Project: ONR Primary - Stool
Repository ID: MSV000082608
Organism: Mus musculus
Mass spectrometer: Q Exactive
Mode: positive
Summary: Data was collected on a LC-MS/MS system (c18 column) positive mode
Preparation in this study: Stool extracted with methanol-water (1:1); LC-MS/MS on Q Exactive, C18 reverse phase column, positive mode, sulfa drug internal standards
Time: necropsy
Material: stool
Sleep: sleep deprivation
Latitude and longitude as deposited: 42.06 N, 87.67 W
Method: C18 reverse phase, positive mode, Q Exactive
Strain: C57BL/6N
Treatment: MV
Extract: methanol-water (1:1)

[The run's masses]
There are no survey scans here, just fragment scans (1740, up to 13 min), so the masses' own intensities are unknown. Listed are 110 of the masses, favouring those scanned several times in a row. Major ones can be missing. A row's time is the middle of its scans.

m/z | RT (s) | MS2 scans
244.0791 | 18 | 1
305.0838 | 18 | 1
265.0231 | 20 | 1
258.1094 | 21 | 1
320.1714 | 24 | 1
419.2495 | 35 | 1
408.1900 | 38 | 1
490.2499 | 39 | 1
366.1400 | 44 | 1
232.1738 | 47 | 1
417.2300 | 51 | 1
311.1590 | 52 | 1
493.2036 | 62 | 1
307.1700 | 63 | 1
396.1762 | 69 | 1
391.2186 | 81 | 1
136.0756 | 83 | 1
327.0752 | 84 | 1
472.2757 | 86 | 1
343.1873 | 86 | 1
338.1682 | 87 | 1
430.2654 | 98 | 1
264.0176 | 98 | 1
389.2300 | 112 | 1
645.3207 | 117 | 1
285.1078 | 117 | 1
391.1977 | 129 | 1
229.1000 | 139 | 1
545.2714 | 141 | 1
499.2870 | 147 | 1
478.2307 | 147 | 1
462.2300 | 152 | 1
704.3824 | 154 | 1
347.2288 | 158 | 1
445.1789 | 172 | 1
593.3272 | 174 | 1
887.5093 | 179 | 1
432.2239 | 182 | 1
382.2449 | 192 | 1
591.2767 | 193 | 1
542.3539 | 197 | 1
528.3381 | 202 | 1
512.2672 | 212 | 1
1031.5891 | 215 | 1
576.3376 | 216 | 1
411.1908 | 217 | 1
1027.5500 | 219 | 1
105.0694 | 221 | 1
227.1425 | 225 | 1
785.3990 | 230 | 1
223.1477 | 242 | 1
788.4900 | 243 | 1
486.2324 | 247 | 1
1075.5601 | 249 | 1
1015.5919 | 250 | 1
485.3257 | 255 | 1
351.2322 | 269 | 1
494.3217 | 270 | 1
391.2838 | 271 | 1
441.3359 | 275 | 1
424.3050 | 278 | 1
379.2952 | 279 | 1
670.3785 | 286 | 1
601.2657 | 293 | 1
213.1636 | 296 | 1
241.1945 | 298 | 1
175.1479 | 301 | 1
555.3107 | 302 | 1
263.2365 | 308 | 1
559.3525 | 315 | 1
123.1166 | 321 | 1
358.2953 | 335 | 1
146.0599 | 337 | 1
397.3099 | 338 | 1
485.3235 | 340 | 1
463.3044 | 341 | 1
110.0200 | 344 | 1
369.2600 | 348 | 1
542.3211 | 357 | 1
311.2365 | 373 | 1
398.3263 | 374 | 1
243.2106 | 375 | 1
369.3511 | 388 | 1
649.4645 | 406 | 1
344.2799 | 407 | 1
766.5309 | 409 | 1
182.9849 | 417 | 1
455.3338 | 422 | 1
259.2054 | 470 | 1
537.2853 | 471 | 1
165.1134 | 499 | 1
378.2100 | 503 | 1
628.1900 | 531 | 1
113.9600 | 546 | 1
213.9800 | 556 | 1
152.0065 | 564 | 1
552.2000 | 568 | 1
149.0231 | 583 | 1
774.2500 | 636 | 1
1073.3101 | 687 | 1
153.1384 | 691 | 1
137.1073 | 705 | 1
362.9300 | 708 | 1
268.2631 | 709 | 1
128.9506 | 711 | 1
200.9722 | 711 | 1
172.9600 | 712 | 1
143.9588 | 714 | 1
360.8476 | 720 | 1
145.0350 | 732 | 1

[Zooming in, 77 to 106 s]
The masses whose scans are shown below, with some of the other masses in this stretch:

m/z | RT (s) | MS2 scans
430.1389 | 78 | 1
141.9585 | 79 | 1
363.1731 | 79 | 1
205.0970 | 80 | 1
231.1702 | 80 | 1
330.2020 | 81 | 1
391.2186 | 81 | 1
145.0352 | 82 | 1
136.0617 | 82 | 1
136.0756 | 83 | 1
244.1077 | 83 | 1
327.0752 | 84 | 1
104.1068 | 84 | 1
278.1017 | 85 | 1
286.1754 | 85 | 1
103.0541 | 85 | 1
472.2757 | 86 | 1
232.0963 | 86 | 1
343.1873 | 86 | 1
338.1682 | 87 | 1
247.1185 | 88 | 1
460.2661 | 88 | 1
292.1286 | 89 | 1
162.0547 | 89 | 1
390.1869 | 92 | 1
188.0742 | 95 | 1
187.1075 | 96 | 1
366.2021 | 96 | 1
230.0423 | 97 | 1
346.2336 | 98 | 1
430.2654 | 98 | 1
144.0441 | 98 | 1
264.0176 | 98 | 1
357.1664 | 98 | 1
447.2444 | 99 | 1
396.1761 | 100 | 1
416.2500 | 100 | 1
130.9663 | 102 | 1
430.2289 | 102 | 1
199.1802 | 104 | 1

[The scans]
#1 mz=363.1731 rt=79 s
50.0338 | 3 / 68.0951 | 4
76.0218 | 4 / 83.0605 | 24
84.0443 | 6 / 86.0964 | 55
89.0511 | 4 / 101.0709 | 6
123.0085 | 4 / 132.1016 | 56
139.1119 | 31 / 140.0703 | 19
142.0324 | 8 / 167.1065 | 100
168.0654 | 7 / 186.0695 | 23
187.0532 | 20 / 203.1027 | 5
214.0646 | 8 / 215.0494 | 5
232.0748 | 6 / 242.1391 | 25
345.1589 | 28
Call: Tentative formulas, best first: C19H27N2O3S+ 0.77. Top candidate: [M+H]+ of C19H26N2O3S. Assuming C19H27N2O3S+: fragments: 168.0654 C8H10NO3+, 167.1065 C10H15O2+, 142.0324 C6H8NOS+, 140.0703 C7H10NO2+, 139.1119 C9H15O+, 132.1016 C6H14NO2+, 101.0709 C4H9N2O+, 86.0964 C5H12N+, 84.0443 C4H6NO+, 83.0605 C4H7N2+, 76.0218 C2H6NS+. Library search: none.

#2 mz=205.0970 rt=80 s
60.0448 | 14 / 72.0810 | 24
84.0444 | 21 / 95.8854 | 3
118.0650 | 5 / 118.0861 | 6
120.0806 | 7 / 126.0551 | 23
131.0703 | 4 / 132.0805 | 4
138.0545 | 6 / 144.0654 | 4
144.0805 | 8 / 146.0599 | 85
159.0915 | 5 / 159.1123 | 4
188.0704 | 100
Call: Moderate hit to Tryptophan, c12ccccc1[nH]cc2CC(N)C(=O)O; C11H12N2O2 as [M+H]+. The formula is firmer than the structure. Ambiguous: O=C(O)CNCc1c[nH]c2ccccc12 fits too. Class: Organoheterocyclic compounds > Indoles and derivatives.
Peak formulas, by exact mass:
- 118.0650 C8H8N+ (loss of C3H5NO2)
- 132.0805 C9H10N+ (loss of C2H3NO2)
- 144.0805 C10H10N+ (loss of CH3NO2)
- 146.0599 C9H8NO+ (loss of C2H5NO)
- 159.0915 C10H11N2+ (loss of CH2O2)
- 188.0704 C11H10NO2+ (loss of NH3)

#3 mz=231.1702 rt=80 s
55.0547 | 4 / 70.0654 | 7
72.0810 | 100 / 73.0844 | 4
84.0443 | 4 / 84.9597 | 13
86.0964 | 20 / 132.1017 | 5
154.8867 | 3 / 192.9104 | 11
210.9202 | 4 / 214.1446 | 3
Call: Ion C11H23N2O3+, likely [M+H]+ of C11H22N2O3; structure open. Class: Carboxylic acids and derivatives.
Peak formulas, by exact mass:
- 55.0547 C4H7+
- 70.0654 C4H8N+
- 72.0810 C4H10N+
- 84.0443 C4H6NO+
- 86.0964 C5H12N+
- 132.1017 C6H14NO2+ (loss of C5H9NO)
Ranked candidates for C11H22N2O3 [M+H]+:
- Valylleucine, CC(C)CC(NC(=O)C(N)C(C)C)C(=O)O (8%)
- ValylIsoleucine, CCC(C)C(NC(=O)C(N)C(C)C)C(=O)O (5%)
- none of these (87%)

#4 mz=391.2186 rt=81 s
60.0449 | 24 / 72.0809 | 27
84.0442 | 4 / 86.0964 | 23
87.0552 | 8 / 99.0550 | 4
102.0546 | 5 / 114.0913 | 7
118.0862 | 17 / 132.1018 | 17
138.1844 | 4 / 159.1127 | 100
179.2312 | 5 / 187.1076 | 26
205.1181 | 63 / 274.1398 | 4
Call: Ion C16H31N4O7+, likely [M+H]+ of C16H30N4O7; structure open.
Peak formulas, by exact mass:
- 60.0449 C2H6NO+
- 72.0809 C4H10N+
- 84.0442 C4H6NO+
- 86.0964 C5H12N+
- 87.0552 C3H7N2O+
- 99.0550 C4H7N2O+
- 102.0546 C4H8NO2+
- 114.0913 C6H12NO+
- 118.0862 C5H12NO2+
- 132.1018 C6H14NO2+
- 159.1127 C7H15N2O2+
- 187.1076 C8H15N2O3+
- 205.1181 C8H17N2O4+
- 274.1398 C11H20N3O5+
Ranked candidates for C16H30N4O7 [M+H]+:
- CC(C)C(NC(=O)C(CO)NC(=O)C(NC(=O)C(N)CO)C(C)C)C(=O)O (in silico) (20%)
- none of these (80%)

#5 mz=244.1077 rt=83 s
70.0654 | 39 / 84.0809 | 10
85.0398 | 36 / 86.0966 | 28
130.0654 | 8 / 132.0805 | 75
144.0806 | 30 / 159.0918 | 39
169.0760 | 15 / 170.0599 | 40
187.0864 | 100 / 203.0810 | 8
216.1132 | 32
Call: Tentatively Glycyl-tryptophan, NCC(=O)NC(Cc1c[nH]c2ccccc12)C(=O)O or a related isomer (C13H15N3O3, [M+H-H2O]+).
Peak formulas, by exact mass:
- 70.0654 C4H8N+
- 84.0809 C5H10N+
- 85.0398 C3H5N2O+
- 130.0654 C9H8N+
- 132.0805 C9H10N+
- 144.0806 C10H10N+
- 159.0918 C10H11N2+ (loss of C3H3NO2)
- 169.0760 C11H9N2+ (loss of C2H5NO2)
- 170.0599 C11H8NO+ (loss of C2H6N2O)
- 187.0864 C11H11N2O+ (loss of C2H3NO)
- 203.0810 C11H11N2O2+ (loss of C2H3N)
- 216.1132 C12H14N3O+ (loss of CO)

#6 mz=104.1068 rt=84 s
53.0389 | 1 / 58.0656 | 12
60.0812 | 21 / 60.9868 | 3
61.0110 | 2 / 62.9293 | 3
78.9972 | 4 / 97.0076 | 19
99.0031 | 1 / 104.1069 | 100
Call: Ion formula C5H14NO+; adduct and structure open. Class: Organonitrogen compounds. May be an in-source fragment.
Peak formulas, by exact mass:
- 58.0656 C3H8N+ (loss of C2H6O)
- 60.0812 C3H10N+ (loss of C2H4O)
- 104.1069 C5H14NO+ (precursor)

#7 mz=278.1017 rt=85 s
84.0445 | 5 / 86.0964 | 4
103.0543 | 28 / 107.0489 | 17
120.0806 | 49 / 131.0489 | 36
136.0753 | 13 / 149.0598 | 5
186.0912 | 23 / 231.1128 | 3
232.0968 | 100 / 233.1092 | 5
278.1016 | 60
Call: Ion C14H16NO5+, likely [M+H]+ of C14H15NO5; structure open. Class: Carboxylic acids and derivatives.
Peak formulas, by exact mass:
- 84.0445 C4H6NO+
- 103.0543 C8H7+
- 107.0489 C7H7O+
- 120.0806 C8H10N+
- 131.0489 C9H7O+
- 136.0753 C8H10NO+
- 149.0598 C9H9O2+
- 186.0912 C12H12NO+ (loss of C2H4O4)
- 232.0968 C13H14NO3+ (loss of CH2O2)
- 278.1016 C14H16NO5+ (precursor)
Ranked candidates:
- O=C(O)C1CCC(=O)N1C(Cc1ccccc1)C(=O)O as [M+H]+ (in silico) (17%)
- 2-[[(1R)-1-carboxy-2-phenylethyl]amino]pentanedioic acid, O=C(O)CCC(NC(Cc1ccccc1)C(=O)O)C(=O)O as [M+H-H2O]+ (7%)
- O=C(O)C1CC(=O)N(C(Cc2ccccc2)C(=O)O)C1 as [M+H]+ (5%)
- CC(=CC(=O)O)C(=O)NC(Cc1ccccc1)C(=O)O as [M+H]+ (4%)
- none of these (67%)

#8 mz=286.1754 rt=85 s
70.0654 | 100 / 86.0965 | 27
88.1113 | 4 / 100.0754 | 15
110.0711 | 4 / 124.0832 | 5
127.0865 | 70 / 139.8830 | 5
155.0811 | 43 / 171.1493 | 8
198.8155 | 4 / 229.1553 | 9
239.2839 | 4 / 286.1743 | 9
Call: Ion C13H24N3O4+, likely [M+H]+ of C13H23N3O4; structure open.
Peak formulas, by exact mass:
- 70.0654 C4H8N+
- 86.0965 C5H12N+
- 88.1113 C5H14N+
- 100.0754 C5H10NO+
- 127.0865 C6H11N2O+
- 155.0811 C7H11N2O2+
- 171.1493 C9H19N2O+
- 229.1553 C11H21N2O3+ (loss of C2H3NO)
- 286.1743 C13H24N3O4+ (precursor)
Ranked candidates for C13H23N3O4 [M+H]+:
- Gly-Pro-Ile, CCC(C)C(NC(=O)C1CCCN1C(=O)CN)C(=O)O (8%)
- Gly-Pro-Leu, CC(C)CC(NC(=O)C1CCCN1C(=O)CN)C(=O)O (8%)
- none of these (84%)

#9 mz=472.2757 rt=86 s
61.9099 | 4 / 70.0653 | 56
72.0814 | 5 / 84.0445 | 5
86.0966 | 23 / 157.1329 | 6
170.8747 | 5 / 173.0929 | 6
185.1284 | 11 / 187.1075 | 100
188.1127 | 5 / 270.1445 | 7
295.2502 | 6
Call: Ion C21H38N5O7+, likely [M+H]+ of C21H37N5O7; structure open. Class: Polypeptides.
Peak formulas, by exact mass:
- 70.0653 C4H8N+
- 72.0814 C4H10N+
- 84.0445 C4H6NO+
- 86.0966 C5H12N+
- 157.1329 C8H17N2O+
- 185.1284 C9H17N2O2+
- 187.1075 C8H15N2O3+
- 270.1445 C12H20N3O4+

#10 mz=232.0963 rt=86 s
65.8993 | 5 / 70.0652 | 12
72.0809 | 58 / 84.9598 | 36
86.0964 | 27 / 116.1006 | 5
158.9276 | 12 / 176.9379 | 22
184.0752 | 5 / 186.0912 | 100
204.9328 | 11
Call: Ion formula probably C13H14NO3+.

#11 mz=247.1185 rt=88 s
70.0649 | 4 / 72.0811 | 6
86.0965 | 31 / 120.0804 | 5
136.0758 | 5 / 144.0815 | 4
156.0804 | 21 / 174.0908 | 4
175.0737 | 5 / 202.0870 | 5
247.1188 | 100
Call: Ion formula probably C12H15N4O2+.
Peak formulas, by exact mass:
- 70.0649 C4H8N+
- 72.0811 C4H10N+
- 120.0804 C8H10N+
- 136.0758 C8H10NO+
- 144.0815 C10H10N+
- 156.0804 C11H10N+ (loss of CH5N3O2)
- 174.0908 C11H12NO+ (loss of CH3N3O)
- 175.0737 C9H9N3O+•
- 247.1188 C12H15N4O2+ (precursor)

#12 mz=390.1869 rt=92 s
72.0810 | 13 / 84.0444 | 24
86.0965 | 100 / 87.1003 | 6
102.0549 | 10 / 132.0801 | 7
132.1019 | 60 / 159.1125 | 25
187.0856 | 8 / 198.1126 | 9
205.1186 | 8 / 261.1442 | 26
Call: Ion C16H28N3O8+, likely [M+H]+ of C16H27N3O8; structure open. Class: Carboxylic acids and derivatives.
Peak formulas, by exact mass:
- 72.0810 C4H10N+
- 84.0444 C4H6NO+
- 86.0965 C5H12N+
- 102.0549 C4H8NO2+
- 132.0801 C9H10N+
- 132.1019 C6H14NO2+
- 159.1125 C7H15N2O2+
- 187.0856 C11H11N2O+
- 198.1126 C10H16NO3+
- 205.1186 C8H17N2O4+
- 261.1442 C11H21N2O5+
Ranked candidates for C16H27N3O8 [M+H]+:
- CC(C)CC(NC(=O)CCC(NC(=O)CCC(N)C(=O)O)C(=O)O)C(=O)O (in silico) (19%)
- none of these (81%)

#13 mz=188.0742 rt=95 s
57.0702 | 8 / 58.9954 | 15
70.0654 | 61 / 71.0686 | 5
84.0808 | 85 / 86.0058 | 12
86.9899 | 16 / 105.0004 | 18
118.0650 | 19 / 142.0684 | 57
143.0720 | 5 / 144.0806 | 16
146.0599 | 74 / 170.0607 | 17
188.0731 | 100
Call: Ion C8H14NO2S+, likely [M+H]+ of C8H13NO2S; structure open. Class: Carboxylic acids and derivatives.
Peak formulas, by exact mass:
- 57.0702 C4H9+
- 58.9954 C2H3S+
- 70.0654 C4H8N+
- 84.0808 C5H10N+
- 86.0058 C3H4NS+
- 86.9899 C3H3OS+
- 105.0004 C3H5O2S+ (loss of C5H9N)
- 118.0650 C8H8N+
- 142.0684 C7H12NS+ (loss of CH2O2)
- 188.0731 C8H14NO2S+ (precursor)
Ranked candidates for C8H13NO2S [M+H]+:
- CCCCC1=NC(C(=O)O)CS1 (in silico) (14%)
- CC(C)CC1=NC(C(=O)O)CS1 (12%)
- 2-butan-2-yl-4,5-dihydro-1,3-thiazole-4-carboxylic acid, CCC(C)C1=NC(C(=O)O)CS1 (9%)
- none of these (65%)

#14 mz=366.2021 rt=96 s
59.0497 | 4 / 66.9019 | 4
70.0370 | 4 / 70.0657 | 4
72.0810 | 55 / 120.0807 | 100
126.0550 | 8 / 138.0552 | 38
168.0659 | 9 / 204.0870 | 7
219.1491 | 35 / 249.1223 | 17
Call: Ion C18H28N3O5+, likely [M+H]+ of C18H27N3O5; structure open. Class: Polypeptides.
Peak formulas, by exact mass:
- 70.0657 C4H8N+
- 72.0810 C4H10N+
- 120.0807 C8H10N+
- 126.0550 C6H8NO2+
- 138.0552 C7H8NO2+
- 168.0659 C8H10NO3+
- 204.0870 C8H14NO5+
- 219.1491 C13H19N2O+
- 249.1223 C13H17N2O3+
Ranked candidates for C18H27N3O5 [M+H]+:
- Phe-Val-Thr, CC(C)C(NC(=O)C(N)Cc1ccccc1)C(=O)NC(C(=O)O)C(C)O (21%)
- Val-Phe-Thr, CC(C)C(N)C(=O)NC(Cc1ccccc1)C(=O)NC(C(=O)O)C(C)O (6%)
- none of these (73%)

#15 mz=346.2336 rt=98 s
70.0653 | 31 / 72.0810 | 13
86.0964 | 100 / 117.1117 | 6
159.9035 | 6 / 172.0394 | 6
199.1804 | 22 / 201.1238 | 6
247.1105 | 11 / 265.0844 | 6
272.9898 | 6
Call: Ion C16H32N3O5+, likely [M+H]+ of C16H31N3O5; structure open.
Peak formulas, by exact mass:
- 70.0653 C4H8N+
- 72.0810 C4H10N+
- 86.0964 C5H12N+
- 172.0394 C10H6NO2+
- 199.1804 C11H23N2O+
- 201.1238 C9H17N2O3+

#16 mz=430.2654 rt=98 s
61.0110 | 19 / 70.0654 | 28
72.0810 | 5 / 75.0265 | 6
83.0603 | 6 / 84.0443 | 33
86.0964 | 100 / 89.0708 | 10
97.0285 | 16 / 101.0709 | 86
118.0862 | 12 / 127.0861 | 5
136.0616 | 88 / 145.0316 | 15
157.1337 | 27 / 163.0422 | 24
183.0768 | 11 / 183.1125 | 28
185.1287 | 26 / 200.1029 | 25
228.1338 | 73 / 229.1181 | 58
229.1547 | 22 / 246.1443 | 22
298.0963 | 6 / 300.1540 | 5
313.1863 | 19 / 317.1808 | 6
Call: Ion C19H36N5O6+, likely [M+H]+ of C19H35N5O6; structure open.
Peak formulas, by exact mass:
- 70.0654 C4H8N+
- 72.0810 C4H10N+
- 83.0603 C4H7N2+
- 84.0443 C4H6NO+
- 86.0964 C5H12N+
- 89.0708 C3H9N2O+
- 97.0285 C5H5O2+
- 101.0709 C4H9N2O+
- 118.0862 C5H12NO2+
- 127.0861 C6H11N2O+
- 136.0616 C5H6N5+
- 157.1337 C8H17N2O+
- 183.0768 C8H11N2O3+
- 183.1125 C9H15N2O2+
- 185.1287 C9H17N2O2+
- 200.1029 C8H14N3O3+
- 228.1338 C10H18N3O3+
- 229.1181 C10H17N2O4+
- 229.1547 C11H21N2O3+
- 246.1443 C10H20N3O4+
- 300.1540 C13H22N3O5+
- 313.1863 C14H25N4O4+
- 317.1808 C13H25N4O5+
Ranked candidates for C19H35N5O6 [M+H]+:
- CCC(C)C(N)C(=O)NC(C)C(=O)NC(CCC(N)=O)C(=O)NC(C(=O)O)C(C)C (in silico) (20%)
- none of these (80%)

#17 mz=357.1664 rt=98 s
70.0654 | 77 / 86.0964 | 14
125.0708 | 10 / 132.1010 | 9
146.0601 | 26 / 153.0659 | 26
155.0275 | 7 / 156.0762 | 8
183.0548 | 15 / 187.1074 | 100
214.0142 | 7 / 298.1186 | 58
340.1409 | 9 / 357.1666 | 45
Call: Tentative formulas, best first: C17H21N6O3+ 0.64. Top candidate: [M+H]+ of C17H20N6O3. Assuming C17H21N6O3+: peaks explained: 340.1409 C17H18N5O3+, 298.1186 C16H16N3O3+, 187.1074 C8H15N2O3+, 183.0548 C11H7N2O+, 156.0762 C6H10N3O2+, 153.0659 C7H9N2O2+, 146.0601 C9H8NO+, 132.1010 C6H14NO2+, 125.0708 C6H9N2O+, 86.0964 C5H12N+, 70.0654 C4H8N+. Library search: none.

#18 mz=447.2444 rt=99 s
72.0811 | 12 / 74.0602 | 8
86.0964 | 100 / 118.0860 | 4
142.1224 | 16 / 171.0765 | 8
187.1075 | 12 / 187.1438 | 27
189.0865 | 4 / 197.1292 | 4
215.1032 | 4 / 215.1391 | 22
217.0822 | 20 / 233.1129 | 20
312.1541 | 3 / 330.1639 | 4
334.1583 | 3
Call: Ion C19H35N4O8+, likely [M+H]+ of C19H34N4O8; structure open. Class: Polypeptides.
Peak formulas, by exact mass:
- 72.0811 C4H10N+
- 74.0602 C3H8NO+
- 86.0964 C5H12N+
- 142.1224 C8H16NO+
- 171.0765 C7H11N2O3+
- 187.1075 C8H15N2O3+
- 187.1438 C9H19N2O2+
- 189.0865 C7H13N2O4+
- 197.1292 C10H17N2O2+
- 215.1032 C9H15N2O4+
- 215.1391 C10H19N2O3+
- 217.0822 C8H13N2O5+
- 233.1129 C9H17N2O5+
Ranked candidates for C19H34N4O8 [M+H]+:
- CC(C)CC(N)C(=O)NC(C(=O)NC(CC(=O)O)C(=O)NC(C(=O)O)C(C)C)C(C)O (in silico) (7%)
- CCC(C)C(N)C(=O)NC(C(=O)NC(CC(=O)O)C(=O)NC(C(=O)O)C(C)C)C(C)O (in silico) (3%)
- none of these (90%)

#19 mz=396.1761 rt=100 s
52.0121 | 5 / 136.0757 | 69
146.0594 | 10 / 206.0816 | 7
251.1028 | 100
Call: Ion formula C18H26N3O7+; adduct and structure open.
Peak formulas, by exact mass:
- 136.0757 C8H10NO+
- 146.0594 C9H8NO+
- 206.0816 C11H12NO3+
- 251.1028 C12H15N2O4+
Ranked candidates for C18H25N3O7 [M+H]+:
- Asp-Tyr-Val, CC(C)C(NC(=O)C(Cc1ccc(O)cc1)NC(=O)C(N)CC(=O)O)C(=O)O (33%)
- Tyr-Asp-Val, CC(C)C(NC(=O)C(CC(=O)O)NC(=O)C(N)Cc1ccc(O)cc1)C(=O)O (19%)
- CC(C)C(NC(=O)C(Cc1ccc(O)cc1)NC(=O)C(CO)NC=O)C(=O)O (in silico) (3%)
- none of these (45%)

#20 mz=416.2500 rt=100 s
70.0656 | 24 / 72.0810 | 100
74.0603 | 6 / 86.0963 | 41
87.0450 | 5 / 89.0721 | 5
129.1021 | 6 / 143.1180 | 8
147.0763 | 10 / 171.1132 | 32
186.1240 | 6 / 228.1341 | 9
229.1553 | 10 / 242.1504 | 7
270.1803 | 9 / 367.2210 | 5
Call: Ion C18H34N5O6+, likely [M+H]+ of C18H33N5O6; structure open.
Peak formulas, by exact mass:
- 70.0656 C4H8N+
- 72.0810 C4H10N+
- 74.0603 C3H8NO+
- 86.0963 C5H12N+
- 87.0450 C4H7O2+
- 129.1021 C6H13N2O+
- 143.1180 C7H15N2O+
- 147.0763 C5H11N2O3+
- 171.1132 C8H15N2O2+
- 186.1240 C8H16N3O2+
- 228.1341 C10H18N3O3+
- 229.1553 C11H21N2O3+
- 242.1504 C11H20N3O3+
- 270.1803 C13H24N3O3+

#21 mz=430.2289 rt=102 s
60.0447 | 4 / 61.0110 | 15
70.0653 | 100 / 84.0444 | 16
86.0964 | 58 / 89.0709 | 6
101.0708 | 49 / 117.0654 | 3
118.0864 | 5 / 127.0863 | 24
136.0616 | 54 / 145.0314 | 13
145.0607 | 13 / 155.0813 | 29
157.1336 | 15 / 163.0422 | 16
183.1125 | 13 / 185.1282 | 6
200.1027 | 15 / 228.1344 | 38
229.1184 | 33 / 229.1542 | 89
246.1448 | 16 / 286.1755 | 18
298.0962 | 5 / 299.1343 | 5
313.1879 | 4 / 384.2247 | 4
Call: Ion formula probably C18H32N5O7+.
Peak formulas, by exact mass:
- 70.0653 C4H8N+
- 84.0444 C4H6NO+
- 86.0964 C5H12N+
- 89.0709 C3H9N2O+
- 101.0708 C4H9N2O+
- 118.0864 C5H12NO2+
- 127.0863 C6H11N2O+
- 136.0616 C5H6N5+
- 145.0607 C5H9N2O3+
- 155.0813 C7H11N2O2+
- 157.1336 C8H17N2O+
- 183.1125 C9H15N2O2+
- 185.1282 C9H17N2O2+
- 200.1027 C8H14N3O3+
- 228.1344 C10H18N3O3+
- 229.1184 C10H17N2O4+
- 229.1542 C11H21N2O3+
- 246.1448 C10H20N3O4+
- 286.1755 C13H24N3O4+
- 299.1343 C12H19N4O5+
- 384.2247 C17H30N5O5+ (loss of CH2O2)

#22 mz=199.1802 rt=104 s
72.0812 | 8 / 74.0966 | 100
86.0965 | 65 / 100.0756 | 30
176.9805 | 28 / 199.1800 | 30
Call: Ion formula C11H23N2O+; adduct and structure open.
Peak formulas, by exact mass:
- 72.0812 C4H10N+
- 74.0966 C4H12N+
- 86.0965 C5H12N+
- 100.0756 C5H10NO+ (loss of C6H13N)
- 199.1800 C11H23N2O+ (precursor)

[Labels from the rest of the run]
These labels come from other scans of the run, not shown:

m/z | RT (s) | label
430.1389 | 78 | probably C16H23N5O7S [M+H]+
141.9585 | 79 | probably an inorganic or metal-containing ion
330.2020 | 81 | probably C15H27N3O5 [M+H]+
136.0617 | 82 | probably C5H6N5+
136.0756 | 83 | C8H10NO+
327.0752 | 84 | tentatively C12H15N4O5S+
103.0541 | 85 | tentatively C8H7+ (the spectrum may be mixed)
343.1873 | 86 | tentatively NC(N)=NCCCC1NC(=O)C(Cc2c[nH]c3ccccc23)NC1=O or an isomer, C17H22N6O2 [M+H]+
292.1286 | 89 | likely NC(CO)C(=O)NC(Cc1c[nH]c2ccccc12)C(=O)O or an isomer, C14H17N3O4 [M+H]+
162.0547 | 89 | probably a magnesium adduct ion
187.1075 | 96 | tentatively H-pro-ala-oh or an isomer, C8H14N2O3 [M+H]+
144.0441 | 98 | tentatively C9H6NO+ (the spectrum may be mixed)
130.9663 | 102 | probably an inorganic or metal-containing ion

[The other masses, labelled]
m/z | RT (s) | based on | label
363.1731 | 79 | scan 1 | unlabelled
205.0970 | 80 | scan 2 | tentatively Tryptophan or an isomer, C11H12N2O2 [M+H]+
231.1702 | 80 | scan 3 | probably C11H22N2O3 [M+H]+
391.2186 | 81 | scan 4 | probably C16H30N4O7 [M+H]+
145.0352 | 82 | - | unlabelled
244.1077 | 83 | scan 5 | tentatively Glycyl-tryptophan or an isomer, C13H15N3O3 [M+H-H2O]+
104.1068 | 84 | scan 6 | C5H14NO+
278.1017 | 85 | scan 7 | probably C14H15NO5 [M+H]+
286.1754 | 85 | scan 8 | probably C13H23N3O4 [M+H]+
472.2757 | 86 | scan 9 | probably C21H37N5O7 [M+H]+
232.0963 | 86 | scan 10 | tentatively C13H14NO3+
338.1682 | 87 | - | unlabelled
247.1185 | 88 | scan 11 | tentatively C12H15N4O2+
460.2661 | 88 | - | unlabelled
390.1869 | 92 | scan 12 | probably C16H27N3O8 [M+H]+
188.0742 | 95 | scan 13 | probably C8H13NO2S [M+H]+
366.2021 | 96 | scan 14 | probably C18H27N3O5 [M+H]+
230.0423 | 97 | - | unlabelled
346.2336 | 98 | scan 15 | probably C16H31N3O5 [M+H]+
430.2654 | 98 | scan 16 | probably C19H35N5O6 [M+H]+
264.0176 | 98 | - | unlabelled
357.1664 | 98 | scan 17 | unlabelled
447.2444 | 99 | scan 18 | probably C19H34N4O8 [M+H]+
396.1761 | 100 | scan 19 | C18H26N3O7+
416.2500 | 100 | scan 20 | probably C18H33N5O6 [M+H]+
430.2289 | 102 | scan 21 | tentatively C18H32N5O7+
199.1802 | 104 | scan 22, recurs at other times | C11H23N2O+ (perhaps background, or a peak's tail)